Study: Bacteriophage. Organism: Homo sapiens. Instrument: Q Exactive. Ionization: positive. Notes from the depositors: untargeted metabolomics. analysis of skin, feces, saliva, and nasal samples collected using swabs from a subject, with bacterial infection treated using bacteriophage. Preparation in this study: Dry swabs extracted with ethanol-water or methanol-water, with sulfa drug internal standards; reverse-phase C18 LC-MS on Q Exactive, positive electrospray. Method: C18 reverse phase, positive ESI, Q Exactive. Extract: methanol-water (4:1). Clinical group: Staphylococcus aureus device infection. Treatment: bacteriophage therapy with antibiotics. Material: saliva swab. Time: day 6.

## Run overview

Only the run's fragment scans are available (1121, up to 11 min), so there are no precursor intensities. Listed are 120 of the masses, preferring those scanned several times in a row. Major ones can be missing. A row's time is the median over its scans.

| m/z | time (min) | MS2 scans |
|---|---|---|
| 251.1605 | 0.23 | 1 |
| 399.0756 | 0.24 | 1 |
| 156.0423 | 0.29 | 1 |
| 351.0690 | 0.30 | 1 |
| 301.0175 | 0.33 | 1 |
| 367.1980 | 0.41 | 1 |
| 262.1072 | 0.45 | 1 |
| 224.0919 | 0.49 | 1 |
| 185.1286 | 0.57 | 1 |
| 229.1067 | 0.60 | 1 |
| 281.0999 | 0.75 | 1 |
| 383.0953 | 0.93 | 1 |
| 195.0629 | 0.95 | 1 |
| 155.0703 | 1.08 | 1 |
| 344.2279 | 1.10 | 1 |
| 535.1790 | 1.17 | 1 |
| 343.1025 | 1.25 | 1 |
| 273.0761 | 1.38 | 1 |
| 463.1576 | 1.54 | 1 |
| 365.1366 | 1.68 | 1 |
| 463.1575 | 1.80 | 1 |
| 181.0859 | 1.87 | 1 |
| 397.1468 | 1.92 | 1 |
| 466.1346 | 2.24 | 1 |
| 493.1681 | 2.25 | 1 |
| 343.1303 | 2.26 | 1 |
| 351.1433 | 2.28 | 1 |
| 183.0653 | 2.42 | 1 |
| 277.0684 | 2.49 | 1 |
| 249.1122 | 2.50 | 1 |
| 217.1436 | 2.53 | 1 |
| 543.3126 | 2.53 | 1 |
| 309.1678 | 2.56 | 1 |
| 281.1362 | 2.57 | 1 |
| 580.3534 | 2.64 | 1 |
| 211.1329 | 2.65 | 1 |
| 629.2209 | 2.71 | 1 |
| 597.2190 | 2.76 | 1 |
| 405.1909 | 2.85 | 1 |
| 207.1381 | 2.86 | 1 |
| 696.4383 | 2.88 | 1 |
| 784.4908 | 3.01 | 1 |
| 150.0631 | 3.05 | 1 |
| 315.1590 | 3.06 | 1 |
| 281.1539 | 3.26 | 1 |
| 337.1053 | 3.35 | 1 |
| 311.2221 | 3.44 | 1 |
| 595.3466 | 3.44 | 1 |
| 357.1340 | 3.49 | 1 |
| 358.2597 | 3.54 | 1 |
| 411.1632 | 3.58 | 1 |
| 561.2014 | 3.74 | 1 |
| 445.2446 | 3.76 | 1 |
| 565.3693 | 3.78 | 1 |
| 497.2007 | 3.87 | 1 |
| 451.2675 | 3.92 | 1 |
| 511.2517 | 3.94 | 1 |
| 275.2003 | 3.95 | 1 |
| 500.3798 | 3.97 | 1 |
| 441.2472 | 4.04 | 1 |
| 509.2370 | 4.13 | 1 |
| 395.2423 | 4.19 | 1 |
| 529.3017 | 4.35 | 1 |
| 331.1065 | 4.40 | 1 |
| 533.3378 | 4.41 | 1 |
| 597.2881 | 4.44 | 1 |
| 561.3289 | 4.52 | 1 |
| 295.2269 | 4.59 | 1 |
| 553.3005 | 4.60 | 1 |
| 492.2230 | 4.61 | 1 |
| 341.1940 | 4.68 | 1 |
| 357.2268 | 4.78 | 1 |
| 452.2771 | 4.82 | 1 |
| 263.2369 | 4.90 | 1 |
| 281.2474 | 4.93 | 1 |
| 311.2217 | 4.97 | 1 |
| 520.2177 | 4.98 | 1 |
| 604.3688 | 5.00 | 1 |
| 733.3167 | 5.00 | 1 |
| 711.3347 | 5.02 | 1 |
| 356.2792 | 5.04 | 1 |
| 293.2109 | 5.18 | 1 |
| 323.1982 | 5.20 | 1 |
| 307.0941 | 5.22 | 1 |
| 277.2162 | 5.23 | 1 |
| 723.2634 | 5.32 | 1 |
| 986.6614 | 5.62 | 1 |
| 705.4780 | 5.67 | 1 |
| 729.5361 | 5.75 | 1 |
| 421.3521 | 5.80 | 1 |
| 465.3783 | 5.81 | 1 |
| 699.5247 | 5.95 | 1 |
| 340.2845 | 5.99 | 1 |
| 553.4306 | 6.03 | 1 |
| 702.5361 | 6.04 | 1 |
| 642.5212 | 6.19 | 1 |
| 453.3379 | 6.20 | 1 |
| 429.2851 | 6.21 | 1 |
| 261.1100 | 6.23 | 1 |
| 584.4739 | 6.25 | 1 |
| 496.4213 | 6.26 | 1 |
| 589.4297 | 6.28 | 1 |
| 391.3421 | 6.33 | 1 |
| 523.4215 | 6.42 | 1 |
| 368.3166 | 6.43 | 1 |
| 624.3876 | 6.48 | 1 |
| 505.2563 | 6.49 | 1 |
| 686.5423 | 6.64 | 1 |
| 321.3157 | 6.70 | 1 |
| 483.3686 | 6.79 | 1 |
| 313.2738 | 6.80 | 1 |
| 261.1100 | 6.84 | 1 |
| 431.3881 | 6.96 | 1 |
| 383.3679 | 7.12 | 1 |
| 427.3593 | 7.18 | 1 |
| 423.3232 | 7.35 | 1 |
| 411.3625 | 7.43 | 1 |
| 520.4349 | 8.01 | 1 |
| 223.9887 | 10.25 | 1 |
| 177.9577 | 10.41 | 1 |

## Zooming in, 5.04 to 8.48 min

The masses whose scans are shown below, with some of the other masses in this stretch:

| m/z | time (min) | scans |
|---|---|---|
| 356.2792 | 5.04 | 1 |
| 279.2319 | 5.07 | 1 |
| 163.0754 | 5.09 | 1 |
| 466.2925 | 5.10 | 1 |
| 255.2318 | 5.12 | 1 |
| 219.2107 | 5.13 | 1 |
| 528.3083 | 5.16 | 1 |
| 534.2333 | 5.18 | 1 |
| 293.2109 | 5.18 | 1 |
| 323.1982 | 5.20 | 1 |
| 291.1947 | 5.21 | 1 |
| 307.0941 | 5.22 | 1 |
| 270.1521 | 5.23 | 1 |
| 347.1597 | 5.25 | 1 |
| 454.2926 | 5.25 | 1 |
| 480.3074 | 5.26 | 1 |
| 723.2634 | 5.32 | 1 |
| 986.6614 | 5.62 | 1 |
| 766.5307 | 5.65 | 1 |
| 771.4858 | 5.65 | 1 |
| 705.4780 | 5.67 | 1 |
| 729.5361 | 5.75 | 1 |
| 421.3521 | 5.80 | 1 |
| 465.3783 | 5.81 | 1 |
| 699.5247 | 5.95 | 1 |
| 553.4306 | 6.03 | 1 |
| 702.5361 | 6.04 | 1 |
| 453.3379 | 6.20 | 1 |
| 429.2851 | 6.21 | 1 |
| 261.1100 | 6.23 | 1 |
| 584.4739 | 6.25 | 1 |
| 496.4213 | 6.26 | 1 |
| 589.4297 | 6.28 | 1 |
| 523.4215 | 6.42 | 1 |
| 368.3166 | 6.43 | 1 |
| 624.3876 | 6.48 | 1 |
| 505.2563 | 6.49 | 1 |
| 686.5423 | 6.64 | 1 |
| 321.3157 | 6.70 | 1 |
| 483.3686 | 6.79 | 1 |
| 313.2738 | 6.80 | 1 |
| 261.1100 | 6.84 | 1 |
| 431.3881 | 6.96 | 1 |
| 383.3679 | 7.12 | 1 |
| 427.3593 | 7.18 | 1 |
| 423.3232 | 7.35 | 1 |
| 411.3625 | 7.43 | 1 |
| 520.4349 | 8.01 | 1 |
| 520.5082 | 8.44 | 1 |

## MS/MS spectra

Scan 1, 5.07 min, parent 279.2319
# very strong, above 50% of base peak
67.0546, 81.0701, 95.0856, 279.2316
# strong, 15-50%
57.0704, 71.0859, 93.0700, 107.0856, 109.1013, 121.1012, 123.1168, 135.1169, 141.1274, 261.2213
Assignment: The ion is C18H31O2+. Confidence 1.00. Likely class: Fatty Acyls.
Fragment ions: 57.0704: C4H9+; 67.0546: C5H7+; 71.0859: C5H11+; 81.0701: C6H9+; 93.0700: C7H9+; 95.0856: C7H11+; 107.0856: C8H11+; 109.1013: C8H13+; 121.1012: C9H13+; 123.1168: C9H15+; 135.1169: C10H15+; 141.1274: C9H17O+; 261.2213: C18H29O+ (loss of H2O); 279.2316: C18H31O2+ precursor

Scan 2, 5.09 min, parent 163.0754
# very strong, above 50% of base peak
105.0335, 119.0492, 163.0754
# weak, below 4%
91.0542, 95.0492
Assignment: The ion is C10H11O2+. Confidence 1.00.
Fragment ions: 105.0335: C7H5O+ (loss of C3H6O); 119.0492: C8H7O+ (loss of C2H4O); 163.0754: C10H11O2+ precursor

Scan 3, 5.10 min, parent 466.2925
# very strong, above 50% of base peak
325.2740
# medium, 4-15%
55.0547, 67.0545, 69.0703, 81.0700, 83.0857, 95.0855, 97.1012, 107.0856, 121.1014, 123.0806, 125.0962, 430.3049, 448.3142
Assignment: lysophosphatidylethanolamine; LPE 17:1; C22H44NO7P; [M+H]+.
Fragment ions: 55.0547: C4H7+; 67.0545: C5H7+; 69.0703: C5H9+; 81.0700: C6H9+; 83.0857: C6H11+; 95.0855: C7H11+; 97.1012: C7H13+; 107.0856: C8H11+; 121.1014: C9H13+; 123.0806: C8H11O+; 125.0962: C8H13O+; 325.2740: C20H37O3+

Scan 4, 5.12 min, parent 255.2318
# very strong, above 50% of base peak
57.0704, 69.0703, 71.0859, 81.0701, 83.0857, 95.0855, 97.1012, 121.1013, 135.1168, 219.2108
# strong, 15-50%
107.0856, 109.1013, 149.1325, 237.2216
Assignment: The ion is C16H31O2+. Confidence 1.00. Likely class: Fatty Acyls.
Fragment ions: 57.0704: C4H9+; 69.0703: C5H9+; 71.0859: C5H11+; 81.0701: C6H9+; 83.0857: C6H11+; 95.0855: C7H11+; 97.1012: C7H13+; 107.0856: C8H11+; 109.1013: C8H13+; 121.1013: C9H13+; 135.1168: C10H15+; 219.2108: C16H27+ (loss of 2 H2O); 237.2216: C16H29O+ (loss of H2O)

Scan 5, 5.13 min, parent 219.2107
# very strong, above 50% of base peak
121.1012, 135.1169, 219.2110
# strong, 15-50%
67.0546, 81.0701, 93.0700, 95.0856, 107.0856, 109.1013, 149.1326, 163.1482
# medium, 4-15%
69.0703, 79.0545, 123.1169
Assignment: The ion is C16H27+. Confidence 1.00.
Fragment ions: 67.0546: C5H7+; 69.0703: C5H9+; 79.0545: C6H7+; 81.0701: C6H9+; 93.0700: C7H9+; 95.0856: C7H11+; 107.0856: C8H11+; 109.1013: C8H13+; 121.1012: C9H13+ (loss of C7H14); 123.1169: C9H15+ (loss of C7H12); 135.1169: C10H15+ (loss of C6H12); 149.1326: C11H17+ (loss of C5H10); 163.1482: C12H19+ (loss of C4H8); 219.2110: C16H27+ precursor

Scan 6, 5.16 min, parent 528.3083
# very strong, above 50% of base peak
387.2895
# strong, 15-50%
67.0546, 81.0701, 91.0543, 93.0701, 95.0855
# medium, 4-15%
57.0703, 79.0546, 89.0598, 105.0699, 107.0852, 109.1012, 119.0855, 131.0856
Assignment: Fragments are those of a lysophosphatidylethanolamine. Mass fits LPE 22:5, C27H46NO7P, as [M+H]+.
Fragment ions: 57.0703: C4H9+; 67.0546: C5H7+; 79.0546: C6H7+; 81.0701: C6H9+; 91.0543: C7H7+; 93.0701: C7H9+; 95.0855: C7H11+; 105.0699: C8H9+; 107.0852: C8H11+; 109.1012: C8H13+; 119.0855: C9H11+; 131.0856: C10H11+; 387.2895: C25H39O3+

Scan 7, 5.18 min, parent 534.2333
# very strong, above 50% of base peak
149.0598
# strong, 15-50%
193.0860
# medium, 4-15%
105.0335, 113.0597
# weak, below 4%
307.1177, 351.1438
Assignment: Likely formula C27H32O10 ([M+NH4]+, ion C27H36NO10+). Confidence 0.96. Likely class: Benzene and substituted derivatives.
Possible structures for C27H32O10 [M+NH4]+ (probability): O=C(CCCC(=O)OCCOCCOC(=O)c1ccccc1)OCCOCCOC(=O)c1ccccc1 (in silico) 0.20; other 0.80
Fragment ions: 105.0335: C7H5O+; 113.0597: C6H9O2+; 149.0598: C9H9O2+; 193.0860: C11H13O3+

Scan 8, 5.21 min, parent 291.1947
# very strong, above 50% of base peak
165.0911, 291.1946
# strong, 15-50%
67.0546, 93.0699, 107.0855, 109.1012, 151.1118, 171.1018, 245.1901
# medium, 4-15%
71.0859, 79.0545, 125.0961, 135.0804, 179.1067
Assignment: The ion is C18H27O3+. Confidence 1.00.
Fragment ions: 67.0546: C5H7+; 71.0859: C5H11+; 79.0545: C6H7+; 93.0699: C7H9+; 107.0855: C8H11+; 109.1012: C8H13+; 125.0961: C8H13O+; 135.0804: C9H11O+; 151.1118: C10H15O+; 165.0911: C10H13O2+; 171.1018: C9H15O3+; 179.1067: C11H15O2+; 245.1901: C17H25O+ (loss of CH2O2); 291.1946: C18H27O3+ precursor

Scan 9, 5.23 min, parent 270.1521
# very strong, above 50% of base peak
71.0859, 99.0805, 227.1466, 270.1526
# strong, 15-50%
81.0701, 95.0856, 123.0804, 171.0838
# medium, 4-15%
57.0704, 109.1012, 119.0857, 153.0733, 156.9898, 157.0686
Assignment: The ion is C14H24NO2S+. Confidence 0.99.
Fragment ions: 57.0704: C4H9+; 71.0859: C5H11+; 81.0701: C6H9+; 95.0856: C7H11+; 99.0805: C6H11O+; 109.1012: C8H13+; 119.0857: C9H11+; 123.0804: C8H11O+; 153.0733: C9H13S+; 157.0686: C8H13OS+; 171.0838: C9H15OS+ (loss of C5H9NO); 227.1466: C13H23OS+ (loss of HNCO); 270.1526: C14H24NO2S+ precursor

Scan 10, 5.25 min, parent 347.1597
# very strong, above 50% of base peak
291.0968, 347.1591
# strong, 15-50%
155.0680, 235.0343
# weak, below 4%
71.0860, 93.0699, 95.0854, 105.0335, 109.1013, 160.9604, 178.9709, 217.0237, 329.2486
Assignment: Likely formula C14H29O6P ([M+Na]+, ion C14H29NaO6P+). Confidence 0.98.
Possible structures for C14H29O6P [M+Na]+ (probability): CCCCOC(=O)COP(=O)(OCCCC)OCCCC (in silico) 0.17; other 0.83
Fragment ions: 105.0335: C7H5O+; 155.0680: C6H12NaO3+; 160.9604: C2H3NaO5P+; 235.0343: C6H13NaO6P+; 291.0968: C10H21NaO6P+ (loss of C4H8); 347.1591: C14H29NaO6P+ precursor

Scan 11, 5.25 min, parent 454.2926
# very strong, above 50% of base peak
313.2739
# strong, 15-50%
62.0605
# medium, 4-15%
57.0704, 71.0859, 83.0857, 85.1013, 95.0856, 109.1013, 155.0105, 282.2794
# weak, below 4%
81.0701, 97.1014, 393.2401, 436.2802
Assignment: Level 3: LPE 16:0 | C21H44NO7P | [M+H]+. The spectrum gives chain length, not branching or attachment site.
Fragment ions: 57.0704: C4H9+; 62.0605: C2H8NO+; 71.0859: C5H11+; 83.0857: C6H11+; 85.1013: C6H13+; 95.0856: C7H11+; 109.1013: C8H13+; 155.0105: C3H8O5P+; 282.2794: C18H36NO+; 313.2739: C19H37O3+

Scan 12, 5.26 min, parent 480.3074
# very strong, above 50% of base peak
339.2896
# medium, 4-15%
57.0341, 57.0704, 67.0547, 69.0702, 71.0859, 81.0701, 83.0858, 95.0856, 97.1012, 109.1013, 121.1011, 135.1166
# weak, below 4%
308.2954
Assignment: Fragments are those of a lysophosphatidylethanolamine. Mass fits LPE 18:1, C23H46NO7P, as [M+H]+.
Fragment ions: 57.0341: C3H5O+; 57.0704: C4H9+; 67.0547: C5H7+; 69.0702: C5H9+; 71.0859: C5H11+; 81.0701: C6H9+; 83.0858: C6H11+; 95.0856: C7H11+; 97.1012: C7H13+; 109.1013: C8H13+; 121.1011: C9H13+; 135.1166: C10H15+; 339.2896: C21H39O3+

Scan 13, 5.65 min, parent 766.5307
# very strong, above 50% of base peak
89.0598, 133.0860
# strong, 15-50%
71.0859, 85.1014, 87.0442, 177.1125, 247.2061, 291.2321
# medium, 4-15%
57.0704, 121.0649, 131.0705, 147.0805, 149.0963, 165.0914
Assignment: [M+NH4]+ of C39H72O13; a weak lead is CCCCCCCCCc1ccc(OCCOCCOCCOCCOCCOCCOCCOCCOCCOCCOCCOCCO)cc1 or something close to it. Confidence 0.52.
Possible structures for C39H72O13 [M+NH4]+ (probability): CCCCCCCCCc1ccc(OCCOCCOCCOCCOCCOCCOCCOCCOCCOCCOCCOCCO)cc1 0.33; CCCCCCC(C)(C)c1ccc(OCCOCCOCCOCCOCCOCCOCCOCCOCCOCCOCCOCCO)cc1 0.04; other 0.63
Fragment ions: 57.0704: C4H9+; 71.0859: C5H11+; 85.1014: C6H13+; 87.0442: C4H7O2+; 89.0598: C4H9O2+; 121.0649: C8H9O+; 131.0705: C6H11O3+; 133.0860: C6H13O3+; 147.0805: C10H11O+; 149.0963: C10H13O+; 165.0914: C10H13O2+; 177.1125: C8H17O4+; 247.2061: C17H27O+; 291.2321: C19H31O2+

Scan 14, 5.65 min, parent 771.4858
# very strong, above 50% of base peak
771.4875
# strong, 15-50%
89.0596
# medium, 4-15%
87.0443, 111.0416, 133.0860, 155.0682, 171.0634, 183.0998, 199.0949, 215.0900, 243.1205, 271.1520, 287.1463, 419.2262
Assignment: Comes out with scan 13, and together they fit one molecule, C39H72O13, as [M+NH4]+ there and [M+Na]+ here. The ion is then C39H72NaO13+.
Possible structures for C39H72O13 [M+Na]+ (probability): CCCCCCC(C)(C)c1ccc(OCCOCCOCCOCCOCCOCCOCCOCCOCCOCCOCCOCCO)cc1 0.13; CCCCCCCCCc1ccc(OCCOCCOCCOCCOCCOCCOCCOCCOCCOCCOCCOCCO)cc1 0.11; other 0.76
Fragment ions: 87.0443: C4H7O2+; 89.0596: C4H9O2+; 111.0416: C4H8NaO2+; 133.0860: C6H13O3+; 155.0682: C6H12NaO3+; 171.0634: C6H12NaO4+; 183.0998: C8H16NaO3+; 199.0949: C8H16NaO4+; 215.0900: C8H16NaO5+; 243.1205: C10H20NaO5+; 271.1520: C12H24NaO5+; 287.1463: C12H24NaO6+; 419.2262: C18H36NaO9+; 771.4875: C39H72NaO13+ precursor

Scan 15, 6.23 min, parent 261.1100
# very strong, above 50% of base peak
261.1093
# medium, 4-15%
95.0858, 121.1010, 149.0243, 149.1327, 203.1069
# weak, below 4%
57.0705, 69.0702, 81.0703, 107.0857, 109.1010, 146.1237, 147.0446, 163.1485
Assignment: By mass alone: 149.1327 C11H17+, 121.1010 C9H13+, 109.1010 C8H13+, 107.0857 C8H11+, 95.0858 C7H11+, 81.0703 C6H9+, 69.0702 C5H9+, 57.0705 C4H9+. Formula candidates: C13H18NaO4+ 0.10.

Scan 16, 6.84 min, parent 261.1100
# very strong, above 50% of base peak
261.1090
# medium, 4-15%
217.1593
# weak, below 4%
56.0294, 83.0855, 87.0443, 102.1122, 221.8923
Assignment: By mass alone: 87.0443 C4H7O2+, 83.0855 C6H11+.

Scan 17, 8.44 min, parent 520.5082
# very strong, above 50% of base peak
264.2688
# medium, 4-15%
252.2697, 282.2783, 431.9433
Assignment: Likely the lipid Cer 34:1;O2 (C34H67NO3, [M+H-H2O]+). Confidence 0.74.
Fragment ions: 252.2697: C17H34N+; 264.2688: C18H34N+

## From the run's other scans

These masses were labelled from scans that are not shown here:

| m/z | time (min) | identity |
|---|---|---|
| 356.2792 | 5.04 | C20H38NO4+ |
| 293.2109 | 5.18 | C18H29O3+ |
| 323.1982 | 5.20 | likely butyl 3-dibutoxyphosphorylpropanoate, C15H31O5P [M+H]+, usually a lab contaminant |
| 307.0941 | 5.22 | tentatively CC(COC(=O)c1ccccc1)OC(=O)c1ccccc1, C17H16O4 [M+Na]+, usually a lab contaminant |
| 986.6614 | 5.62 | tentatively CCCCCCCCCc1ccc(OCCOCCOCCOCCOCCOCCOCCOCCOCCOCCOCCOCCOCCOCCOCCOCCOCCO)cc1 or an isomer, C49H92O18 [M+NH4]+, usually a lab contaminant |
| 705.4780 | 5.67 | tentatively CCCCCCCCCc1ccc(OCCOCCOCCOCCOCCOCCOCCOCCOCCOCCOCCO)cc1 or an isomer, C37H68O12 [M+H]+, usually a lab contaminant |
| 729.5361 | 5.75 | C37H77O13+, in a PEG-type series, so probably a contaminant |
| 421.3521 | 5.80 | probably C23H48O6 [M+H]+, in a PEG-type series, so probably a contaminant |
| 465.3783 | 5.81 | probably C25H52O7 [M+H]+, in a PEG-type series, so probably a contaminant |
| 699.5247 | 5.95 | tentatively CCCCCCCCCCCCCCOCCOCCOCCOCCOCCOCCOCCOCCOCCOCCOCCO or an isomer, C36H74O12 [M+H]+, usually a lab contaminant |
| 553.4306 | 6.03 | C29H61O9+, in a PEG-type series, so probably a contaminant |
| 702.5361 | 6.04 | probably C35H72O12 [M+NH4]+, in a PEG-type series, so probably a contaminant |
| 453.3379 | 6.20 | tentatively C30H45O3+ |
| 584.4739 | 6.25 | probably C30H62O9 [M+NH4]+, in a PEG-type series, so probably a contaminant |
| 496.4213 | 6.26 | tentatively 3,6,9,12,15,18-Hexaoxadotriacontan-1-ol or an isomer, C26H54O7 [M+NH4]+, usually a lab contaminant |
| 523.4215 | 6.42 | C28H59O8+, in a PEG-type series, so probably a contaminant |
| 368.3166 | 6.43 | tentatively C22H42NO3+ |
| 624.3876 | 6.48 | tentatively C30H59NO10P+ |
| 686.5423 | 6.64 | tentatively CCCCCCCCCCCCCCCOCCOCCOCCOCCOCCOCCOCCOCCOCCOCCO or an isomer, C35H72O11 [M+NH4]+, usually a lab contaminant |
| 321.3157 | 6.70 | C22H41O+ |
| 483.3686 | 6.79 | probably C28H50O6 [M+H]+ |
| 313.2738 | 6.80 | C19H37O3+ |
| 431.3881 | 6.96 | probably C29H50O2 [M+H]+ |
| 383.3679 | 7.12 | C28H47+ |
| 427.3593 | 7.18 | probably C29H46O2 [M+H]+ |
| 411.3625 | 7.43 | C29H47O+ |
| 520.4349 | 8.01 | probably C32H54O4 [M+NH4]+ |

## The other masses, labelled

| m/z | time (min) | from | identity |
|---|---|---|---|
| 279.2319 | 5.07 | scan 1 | C18H31O2+ |
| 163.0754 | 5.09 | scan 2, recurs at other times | C10H11O2+ (perhaps background, or a peak's tail) |
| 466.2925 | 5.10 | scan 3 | LPE 17:1, C22H44NO7P [M+H]+ |
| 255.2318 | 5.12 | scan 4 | C16H31O2+ |
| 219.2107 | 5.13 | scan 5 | C16H27+ |
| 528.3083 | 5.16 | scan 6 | LPE 22:5, C27H46NO7P [M+H]+ |
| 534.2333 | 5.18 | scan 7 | probably C27H32O10 [M+NH4]+ |
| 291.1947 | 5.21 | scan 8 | C18H27O3+ |
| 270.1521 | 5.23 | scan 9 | C14H24NO2S+ |
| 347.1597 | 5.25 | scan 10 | probably C14H29O6P [M+Na]+ |
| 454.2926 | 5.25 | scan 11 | LPE 16:0, C21H44NO7P [M+H]+ |
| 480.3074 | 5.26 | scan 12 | LPE 18:1, C23H46NO7P [M+H]+ |
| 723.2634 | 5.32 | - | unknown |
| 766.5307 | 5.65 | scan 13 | tentatively CCCCCCCCCc1ccc(OCCOCCOCCOCCOCCOCCOCCOCCOCCOCCOCCOCCO)cc1 or an isomer, C39H72O13 [M+NH4]+, usually a lab contaminant |
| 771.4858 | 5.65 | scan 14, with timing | probably [M+Na]+ of the molecule that gives 766.5307 (C39H72O13), usually a lab contaminant |
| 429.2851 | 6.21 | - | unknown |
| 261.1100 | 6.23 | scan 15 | unknown |
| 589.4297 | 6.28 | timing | probably [M+Na]+ of the molecule that gives 584.4739 (C30H62O9), in a PEG-type series, so probably a contaminant |
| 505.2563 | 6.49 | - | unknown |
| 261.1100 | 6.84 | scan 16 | unknown |
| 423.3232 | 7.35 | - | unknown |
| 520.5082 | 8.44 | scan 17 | likely Cer 34:1;O2, C34H67NO3 [M+H-H2O]+ |

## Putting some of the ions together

- At 5.65 min, 2 masses probably come from one molecule, tentatively CCCCCCCCCc1ccc(OCCOCCOCCOCCOCCOCCOCCOCCOCCOCCOCCOCCO)cc1 or an isomer (C39H72O13), usually a lab contaminant: 766.5307 [M+NH4]+ and 771.4858 [M+Na]+.
- At 6.25 min, 2 masses probably come from one molecule, C30H62O9, in a PEG-type series, so probably a contaminant: 584.4739 [M+NH4]+ and 589.4297 [M+Na]+.